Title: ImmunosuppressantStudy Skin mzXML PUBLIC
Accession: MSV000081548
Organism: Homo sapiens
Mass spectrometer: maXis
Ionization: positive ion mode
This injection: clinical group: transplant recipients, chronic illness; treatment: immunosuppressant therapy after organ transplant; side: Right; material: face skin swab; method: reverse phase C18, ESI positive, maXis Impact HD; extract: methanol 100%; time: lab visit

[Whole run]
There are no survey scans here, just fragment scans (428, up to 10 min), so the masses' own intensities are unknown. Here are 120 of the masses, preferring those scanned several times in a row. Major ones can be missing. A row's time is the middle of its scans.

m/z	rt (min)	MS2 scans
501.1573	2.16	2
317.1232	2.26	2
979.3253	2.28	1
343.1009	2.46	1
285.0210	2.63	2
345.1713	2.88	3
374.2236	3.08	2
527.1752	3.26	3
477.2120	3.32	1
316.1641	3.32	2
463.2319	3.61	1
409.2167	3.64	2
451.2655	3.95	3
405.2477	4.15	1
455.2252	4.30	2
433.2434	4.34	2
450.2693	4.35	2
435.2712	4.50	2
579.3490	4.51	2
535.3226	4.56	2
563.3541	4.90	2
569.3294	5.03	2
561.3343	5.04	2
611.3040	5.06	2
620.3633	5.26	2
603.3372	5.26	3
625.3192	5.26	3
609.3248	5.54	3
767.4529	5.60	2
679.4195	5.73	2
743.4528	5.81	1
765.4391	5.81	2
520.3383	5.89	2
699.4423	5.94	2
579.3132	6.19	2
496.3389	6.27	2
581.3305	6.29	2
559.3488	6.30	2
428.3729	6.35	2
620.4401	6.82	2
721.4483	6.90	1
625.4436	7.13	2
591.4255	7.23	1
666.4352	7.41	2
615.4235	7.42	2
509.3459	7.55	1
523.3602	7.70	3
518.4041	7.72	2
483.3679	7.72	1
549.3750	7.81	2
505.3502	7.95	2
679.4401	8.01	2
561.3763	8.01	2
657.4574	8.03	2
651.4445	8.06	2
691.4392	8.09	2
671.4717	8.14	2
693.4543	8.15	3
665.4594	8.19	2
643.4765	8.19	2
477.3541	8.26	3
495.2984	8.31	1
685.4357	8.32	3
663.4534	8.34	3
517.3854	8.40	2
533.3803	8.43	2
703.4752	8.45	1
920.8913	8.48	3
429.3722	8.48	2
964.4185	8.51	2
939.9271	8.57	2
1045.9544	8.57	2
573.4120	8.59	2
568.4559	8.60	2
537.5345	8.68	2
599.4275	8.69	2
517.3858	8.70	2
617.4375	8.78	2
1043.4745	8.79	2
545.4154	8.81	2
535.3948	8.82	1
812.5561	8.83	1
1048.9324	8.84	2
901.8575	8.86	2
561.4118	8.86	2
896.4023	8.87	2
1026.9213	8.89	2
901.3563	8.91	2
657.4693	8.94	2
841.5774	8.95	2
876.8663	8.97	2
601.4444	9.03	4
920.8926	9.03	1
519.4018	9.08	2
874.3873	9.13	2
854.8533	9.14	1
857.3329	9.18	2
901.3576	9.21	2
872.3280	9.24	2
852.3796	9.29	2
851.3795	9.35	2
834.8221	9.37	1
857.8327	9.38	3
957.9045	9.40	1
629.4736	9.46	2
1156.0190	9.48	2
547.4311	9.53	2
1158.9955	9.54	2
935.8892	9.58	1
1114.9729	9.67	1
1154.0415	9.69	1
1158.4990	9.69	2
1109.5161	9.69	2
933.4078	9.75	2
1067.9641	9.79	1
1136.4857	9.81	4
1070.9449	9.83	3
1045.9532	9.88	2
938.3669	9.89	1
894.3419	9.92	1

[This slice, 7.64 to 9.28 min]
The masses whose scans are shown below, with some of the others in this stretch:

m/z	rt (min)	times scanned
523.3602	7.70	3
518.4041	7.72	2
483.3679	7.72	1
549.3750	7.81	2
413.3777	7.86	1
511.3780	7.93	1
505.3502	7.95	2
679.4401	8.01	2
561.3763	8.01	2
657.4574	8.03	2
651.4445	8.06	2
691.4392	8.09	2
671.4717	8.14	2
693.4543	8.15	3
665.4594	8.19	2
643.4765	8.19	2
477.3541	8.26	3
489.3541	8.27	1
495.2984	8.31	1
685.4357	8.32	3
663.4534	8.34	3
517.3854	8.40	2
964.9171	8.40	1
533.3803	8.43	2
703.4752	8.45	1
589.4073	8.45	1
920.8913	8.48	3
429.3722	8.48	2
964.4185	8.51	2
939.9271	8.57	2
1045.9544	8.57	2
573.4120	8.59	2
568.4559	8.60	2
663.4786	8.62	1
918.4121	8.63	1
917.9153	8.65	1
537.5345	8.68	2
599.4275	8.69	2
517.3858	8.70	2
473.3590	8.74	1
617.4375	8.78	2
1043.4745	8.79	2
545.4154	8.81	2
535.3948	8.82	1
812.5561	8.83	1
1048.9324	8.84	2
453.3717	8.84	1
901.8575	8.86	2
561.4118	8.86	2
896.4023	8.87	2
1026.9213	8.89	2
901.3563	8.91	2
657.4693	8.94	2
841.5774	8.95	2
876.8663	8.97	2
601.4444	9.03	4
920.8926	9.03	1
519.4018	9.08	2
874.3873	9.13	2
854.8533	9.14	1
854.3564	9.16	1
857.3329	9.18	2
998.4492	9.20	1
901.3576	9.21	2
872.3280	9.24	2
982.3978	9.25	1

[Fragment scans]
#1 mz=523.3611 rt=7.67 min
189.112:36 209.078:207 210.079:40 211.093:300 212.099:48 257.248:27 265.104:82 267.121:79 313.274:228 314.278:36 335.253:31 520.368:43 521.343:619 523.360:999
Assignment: Ion formula C28H52NaO7+; adduct and structure open. Class: Glycerolipids.
Annotated peaks:
- 523.360 precursor
- 313.274 C19H37O3+
- 267.121 C12H20NaO5+
- 265.104 C12H18NaO5+
- 257.248 C16H33O2+
- 211.093 C9H16NaO4+
- 209.078 C9H14NaO4+
- 189.112 C9H17O4+

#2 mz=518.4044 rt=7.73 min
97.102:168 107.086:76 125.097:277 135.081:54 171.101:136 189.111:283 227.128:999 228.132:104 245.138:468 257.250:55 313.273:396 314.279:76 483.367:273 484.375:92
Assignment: Ion formula probably C28H56NO7+.
Annotated peaks:
- 483.367 C28H51O6+ loss of H2O + NH3
- 313.273 C19H37O3+
- 245.138 C12H21O5+
- 227.128 C12H19O4+
- 189.111 C9H17O4+
- 171.101 C9H15O3+
- 135.081 C9H11O+
- 125.097 C8H13O+
- 107.086 C8H11+
- 97.102 C7H13+

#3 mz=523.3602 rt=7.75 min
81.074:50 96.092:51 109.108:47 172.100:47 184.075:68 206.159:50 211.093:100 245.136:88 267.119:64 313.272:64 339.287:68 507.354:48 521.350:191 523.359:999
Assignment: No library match. No formula scored well.

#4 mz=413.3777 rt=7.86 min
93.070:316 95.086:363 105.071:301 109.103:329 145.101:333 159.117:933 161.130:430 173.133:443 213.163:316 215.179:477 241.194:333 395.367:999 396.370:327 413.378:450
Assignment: Ion formula C29H49O+; adduct and structure open. Class: Steroids and steroid derivatives.
Annotated peaks:
- 413.378 precursor
- 395.367 C29H47+ loss of H2O
- 241.194 C18H25+
- 215.179 C16H23+
- 213.163 C16H21+
- 173.133 C13H17+
- 159.117 C12H15+
- 145.101 C11H13+
- 105.071 C8H9+
- 95.086 C7H11+
- 93.070 C7H9+

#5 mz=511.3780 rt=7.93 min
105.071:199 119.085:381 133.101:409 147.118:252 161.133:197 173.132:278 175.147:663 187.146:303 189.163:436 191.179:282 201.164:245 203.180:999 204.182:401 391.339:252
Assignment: Ion formula C33H51O4+; adduct and structure open. Class: Prenol lipids.
Annotated peaks:
- 203.180 C15H23+
- 201.164 C15H21+
- 191.179 C14H23+
- 189.163 C14H21+
- 175.147 C13H19+
- 173.132 C13H17+
- 161.133 C12H17+
- 133.101 C10H13+
- 119.085 C9H11+
- 105.071 C8H9+

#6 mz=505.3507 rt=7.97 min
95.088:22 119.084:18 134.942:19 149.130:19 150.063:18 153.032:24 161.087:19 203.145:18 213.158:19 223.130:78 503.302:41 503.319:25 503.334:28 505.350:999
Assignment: Ion formula probably C28H50NaO6+.

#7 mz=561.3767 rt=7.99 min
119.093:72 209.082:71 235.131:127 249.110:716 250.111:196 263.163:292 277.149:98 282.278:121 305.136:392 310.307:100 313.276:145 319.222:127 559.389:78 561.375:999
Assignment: Ion formula probably C31H54NaO7+. This scan alone may not settle the call.
Annotated peaks:
- 561.375 precursor
- 313.276 C19H37O3+
- 305.136 C15H22NaO5+
- 249.110 C12H18NaO4+
- 235.131 C12H20NaO3+
- 209.082 C11H13O4+

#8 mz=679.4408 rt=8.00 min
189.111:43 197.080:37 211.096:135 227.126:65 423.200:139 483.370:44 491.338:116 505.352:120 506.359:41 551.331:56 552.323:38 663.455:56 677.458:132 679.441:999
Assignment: Ion formula probably C36H64NaO10+.
Annotated peaks:
- 679.441 precursor
- 483.370 C28H51O6+
- 423.200 C20H32NaO8+
- 227.126 C10H20NaO4+
- 211.096 C11H15O4+
- 197.080 C8H14NaO4+
- 189.111 C9H17O4+

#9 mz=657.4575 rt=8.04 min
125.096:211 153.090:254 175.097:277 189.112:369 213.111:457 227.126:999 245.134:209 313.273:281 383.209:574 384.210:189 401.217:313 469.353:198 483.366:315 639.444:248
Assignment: Ion formula C36H65O10+; adduct and structure open. Class: Glycerolipids.
Annotated peaks:
- 639.444 C36H63O9+ loss of H2O
- 483.366 C28H51O6+
- 469.353 C27H49O6+
- 401.217 C20H33O8+
- 383.209 C20H31O7+
- 313.273 C19H37O3+
- 213.111 C11H17O4+
- 189.112 C9H17O4+
- 175.097 C8H15O4+
- 153.090 C9H13O2+
- 125.096 C8H13O+

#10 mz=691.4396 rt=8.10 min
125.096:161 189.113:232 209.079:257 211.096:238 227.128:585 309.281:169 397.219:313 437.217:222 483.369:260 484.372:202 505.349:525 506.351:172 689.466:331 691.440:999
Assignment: Ion formula probably C37H64NaO10+.
Annotated peaks:
- 691.440 precursor
- 505.349 C28H50NaO6+
- 397.219 C19H34NaO7+
- 309.281 C20H37O2+
- 227.128 C12H19O4+
- 209.079 C9H14NaO4+
- 189.113 C9H17O4+
- 125.096 C8H13O+

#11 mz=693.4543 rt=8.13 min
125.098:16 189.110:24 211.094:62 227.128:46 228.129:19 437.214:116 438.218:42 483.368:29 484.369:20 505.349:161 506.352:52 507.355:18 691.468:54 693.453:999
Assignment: Ion formula probably C37H66NaO10+.
Annotated peaks:
- 693.453 precursor
- 505.349 C28H50NaO6+
- 437.214 C21H34NaO8+
- 227.128 C12H19O4+
- 211.094 C9H16NaO4+

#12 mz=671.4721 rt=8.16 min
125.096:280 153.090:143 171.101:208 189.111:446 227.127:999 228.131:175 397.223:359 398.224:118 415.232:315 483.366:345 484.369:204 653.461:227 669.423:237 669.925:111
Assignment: Ion formula probably C37H67O10+.
Annotated peaks:
- 653.461 C37H65O9+ loss of H2O
- 483.366 C28H51O6+
- 415.232 C21H35O8+
- 397.223 C21H33O7+
- 227.127 C12H19O4+
- 189.111 C9H17O4+
- 171.101 C9H15O3+
- 153.090 C9H13O2+
- 125.096 C8H13O+

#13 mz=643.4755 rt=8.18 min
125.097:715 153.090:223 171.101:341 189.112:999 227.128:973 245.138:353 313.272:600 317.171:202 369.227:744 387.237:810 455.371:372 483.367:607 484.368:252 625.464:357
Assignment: C36H67O9+; most likely C36H66O9 as [M+H]+. No structure assigned.
Annotated peaks:
- 625.464 C36H65O8+ loss of H2O
- 483.367 C28H51O6+
- 455.371 C27H51O5+
- 387.237 C20H35O7+
- 369.227 C20H33O6+
- 313.272 C19H37O3+
- 245.138 C12H21O5+
- 227.128 C12H19O4+
- 189.112 C9H17O4+
- 171.101 C9H15O3+
- 153.090 C9H13O2+
- 125.097 C8H13O+

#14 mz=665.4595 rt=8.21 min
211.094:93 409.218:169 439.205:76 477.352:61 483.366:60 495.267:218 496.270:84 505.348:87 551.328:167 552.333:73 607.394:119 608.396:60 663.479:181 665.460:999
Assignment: Comes out with scan 13, and together they fit one molecule, C36H66O9, as [M+H]+ there and [M+Na]+ here. So this ion is probably C36H66NaO9+.

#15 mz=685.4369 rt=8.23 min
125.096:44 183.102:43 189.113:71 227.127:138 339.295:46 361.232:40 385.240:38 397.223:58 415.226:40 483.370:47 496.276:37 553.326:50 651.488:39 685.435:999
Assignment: Ion formula C42H63NaO4P+; adduct and structure open. Another ion of the same compound would help confirm this.

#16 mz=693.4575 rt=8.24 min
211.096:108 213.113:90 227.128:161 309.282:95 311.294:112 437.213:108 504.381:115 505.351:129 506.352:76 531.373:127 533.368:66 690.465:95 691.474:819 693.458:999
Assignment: Ion formula probably C37H66NaO10+. This scan alone may not settle the call.

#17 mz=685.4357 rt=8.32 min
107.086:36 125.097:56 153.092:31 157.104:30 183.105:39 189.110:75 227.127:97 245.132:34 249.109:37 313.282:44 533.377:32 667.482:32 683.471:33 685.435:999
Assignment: Ion formula probably C42H63NaO4P+. Another ion of the same compound would help confirm this.

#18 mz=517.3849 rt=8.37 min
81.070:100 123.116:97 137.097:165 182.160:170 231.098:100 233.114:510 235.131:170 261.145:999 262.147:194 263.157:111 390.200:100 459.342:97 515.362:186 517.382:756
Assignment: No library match. No formula scored well. Low-mass fragments fit 137.097 C9H13O+, 123.116 C9H15+, 81.070 C6H9+.

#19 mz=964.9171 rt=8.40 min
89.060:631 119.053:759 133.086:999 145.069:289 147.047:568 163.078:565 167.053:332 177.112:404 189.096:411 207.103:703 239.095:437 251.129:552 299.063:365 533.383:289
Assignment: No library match. No formula scored well. Low-mass fragments fit 133.086 C6H13O3+, 89.060 C4H9O2+.

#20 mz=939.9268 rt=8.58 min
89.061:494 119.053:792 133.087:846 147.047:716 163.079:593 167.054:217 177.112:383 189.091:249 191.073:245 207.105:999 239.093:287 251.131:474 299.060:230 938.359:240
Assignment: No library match. No formula scored well. Low-mass fragments fit 133.087 C6H13O3+, 89.061 C4H9O2+.

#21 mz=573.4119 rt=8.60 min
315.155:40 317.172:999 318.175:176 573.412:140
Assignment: C33H58NaO6+; most likely C33H58O6 as [M+Na]+. No structure assigned.
Annotated peaks:
- 573.412 precursor
- 317.172 C17H26NaO4+
- 315.155 C17H24NaO4+

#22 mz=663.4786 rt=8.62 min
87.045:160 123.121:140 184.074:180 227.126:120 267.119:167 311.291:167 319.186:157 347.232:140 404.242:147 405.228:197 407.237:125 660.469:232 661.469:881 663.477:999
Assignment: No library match. No formula scored well. Low-mass fragments fit 87.045 C4H7O2+.

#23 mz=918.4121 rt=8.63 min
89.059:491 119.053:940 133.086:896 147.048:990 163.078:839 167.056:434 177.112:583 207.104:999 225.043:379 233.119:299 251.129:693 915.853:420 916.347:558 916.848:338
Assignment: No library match. No formula scored well. Low-mass fragments fit 89.059 C4H9O2+.

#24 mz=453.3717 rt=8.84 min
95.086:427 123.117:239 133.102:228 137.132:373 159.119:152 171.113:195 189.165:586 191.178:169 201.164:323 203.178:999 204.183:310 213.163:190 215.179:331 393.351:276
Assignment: Ion formula C31H49O2+; adduct and structure open. Class: Prenol lipids.
Annotated peaks:
- 393.351 C29H45+ loss of C2H4O2
- 215.179 C16H23+
- 213.163 C16H21+
- 203.178 C15H23+
- 201.164 C15H21+
- 189.165 C14H21+
- 137.132 C10H17+
- 133.102 C10H13+
- 123.117 C9H15+
- 95.086 C7H11+

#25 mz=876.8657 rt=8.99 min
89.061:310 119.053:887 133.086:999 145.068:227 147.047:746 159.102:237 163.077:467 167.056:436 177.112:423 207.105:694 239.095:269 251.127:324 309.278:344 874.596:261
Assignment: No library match. No formula scored well. Low-mass fragments fit 159.102 C8H15O3+, 89.061 C4H9O2+.

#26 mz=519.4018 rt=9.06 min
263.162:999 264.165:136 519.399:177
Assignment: C30H56NaO5+; most likely C30H56O5 as [M+Na]+. No structure assigned. Class: Fatty Acyls.
Annotated peaks:
- 519.399 precursor
- 263.162 C14H24NaO3+

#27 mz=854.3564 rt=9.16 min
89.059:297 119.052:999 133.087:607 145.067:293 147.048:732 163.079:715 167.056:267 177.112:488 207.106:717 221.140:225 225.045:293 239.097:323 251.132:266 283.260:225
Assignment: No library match. No formula scored well. Low-mass fragments fit 133.087 C6H13O3+, 89.059 C4H9O2+.

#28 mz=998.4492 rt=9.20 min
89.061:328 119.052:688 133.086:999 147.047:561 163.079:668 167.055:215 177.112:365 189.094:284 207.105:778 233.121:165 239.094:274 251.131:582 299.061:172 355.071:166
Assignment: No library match. No formula scored well. Low-mass fragments fit 133.086 C6H13O3+, 89.061 C4H9O2+.

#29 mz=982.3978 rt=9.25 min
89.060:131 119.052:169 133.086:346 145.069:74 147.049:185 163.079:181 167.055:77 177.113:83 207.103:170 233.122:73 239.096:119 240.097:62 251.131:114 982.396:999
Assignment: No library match. No formula scored well. Low-mass fragments fit 89.060 C4H9O2+.

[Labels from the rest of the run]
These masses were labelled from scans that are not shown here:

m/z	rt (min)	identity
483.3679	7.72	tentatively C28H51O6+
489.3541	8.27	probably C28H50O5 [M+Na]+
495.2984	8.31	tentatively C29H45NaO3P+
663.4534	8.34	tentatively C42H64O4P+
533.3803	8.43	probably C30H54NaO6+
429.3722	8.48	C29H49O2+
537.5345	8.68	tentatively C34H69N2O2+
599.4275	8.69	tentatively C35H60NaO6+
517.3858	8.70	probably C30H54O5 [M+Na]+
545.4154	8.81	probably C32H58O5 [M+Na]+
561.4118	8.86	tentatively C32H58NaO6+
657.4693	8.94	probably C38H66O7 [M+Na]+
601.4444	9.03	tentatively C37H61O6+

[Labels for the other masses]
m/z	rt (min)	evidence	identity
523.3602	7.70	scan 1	C28H52NaO7+
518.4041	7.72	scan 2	tentatively C28H56NO7+
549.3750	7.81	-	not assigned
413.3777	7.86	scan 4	C29H49O+
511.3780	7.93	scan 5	C33H51O4+
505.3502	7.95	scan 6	tentatively C28H50NaO6+
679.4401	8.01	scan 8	tentatively C36H64NaO10+
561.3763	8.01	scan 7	tentatively C31H54NaO7+
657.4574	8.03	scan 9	C36H65O10+
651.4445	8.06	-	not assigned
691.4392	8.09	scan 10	tentatively C37H64NaO10+
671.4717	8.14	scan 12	tentatively C37H67O10+
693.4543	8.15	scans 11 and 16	tentatively C37H66NaO10+
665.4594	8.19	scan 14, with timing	probably [M+Na]+ of the molecule that gives 643.4765 (C36H66O9)
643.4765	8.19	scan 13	probably C36H66O9 [M+H]+
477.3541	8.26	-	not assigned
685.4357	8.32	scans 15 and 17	probably C42H63NaO4P+
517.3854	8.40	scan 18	not assigned
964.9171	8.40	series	likely an ethoxylated polymer, in a series 44.026 Da apart in neutral mass
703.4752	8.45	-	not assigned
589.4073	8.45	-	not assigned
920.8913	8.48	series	likely an ethoxylated polymer, in a series 44.026 Da apart in neutral mass
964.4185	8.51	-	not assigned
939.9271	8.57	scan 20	not assigned
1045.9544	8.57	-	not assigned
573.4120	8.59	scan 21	probably C33H58O6 [M+Na]+
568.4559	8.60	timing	probably [M+NH4]+ of the molecule that gives 573.4120 (C33H58O6)
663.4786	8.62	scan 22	not assigned
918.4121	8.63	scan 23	not assigned
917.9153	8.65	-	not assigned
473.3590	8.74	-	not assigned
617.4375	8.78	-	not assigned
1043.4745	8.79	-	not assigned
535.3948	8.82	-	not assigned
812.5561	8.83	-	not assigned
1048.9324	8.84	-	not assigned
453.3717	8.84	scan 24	C31H49O2+
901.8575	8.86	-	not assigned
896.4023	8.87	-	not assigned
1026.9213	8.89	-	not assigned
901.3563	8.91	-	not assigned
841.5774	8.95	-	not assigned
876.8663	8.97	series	likely an ethoxylated polymer, in a series 44.026 Da apart in neutral mass
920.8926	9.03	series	likely an ethoxylated polymer, in a series 44.026 Da apart in neutral mass
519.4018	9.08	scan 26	probably C30H56O5 [M+Na]+
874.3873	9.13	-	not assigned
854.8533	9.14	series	likely an ethoxylated polymer, in a series 44.026 Da apart in neutral mass
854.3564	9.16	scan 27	not assigned
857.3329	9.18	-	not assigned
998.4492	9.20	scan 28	not assigned
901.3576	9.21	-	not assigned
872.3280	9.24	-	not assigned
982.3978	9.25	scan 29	not assigned

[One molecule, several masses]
- At 8.19 min, 2 masses probably come from one molecule, C36H66O9: 643.4765 [M+H]+ and 665.4594 [M+Na]+.
- At 8.59 min, 2 masses probably come from one molecule, C33H58O6: 573.4120 [M+Na]+ and 568.4559 [M+NH4]+.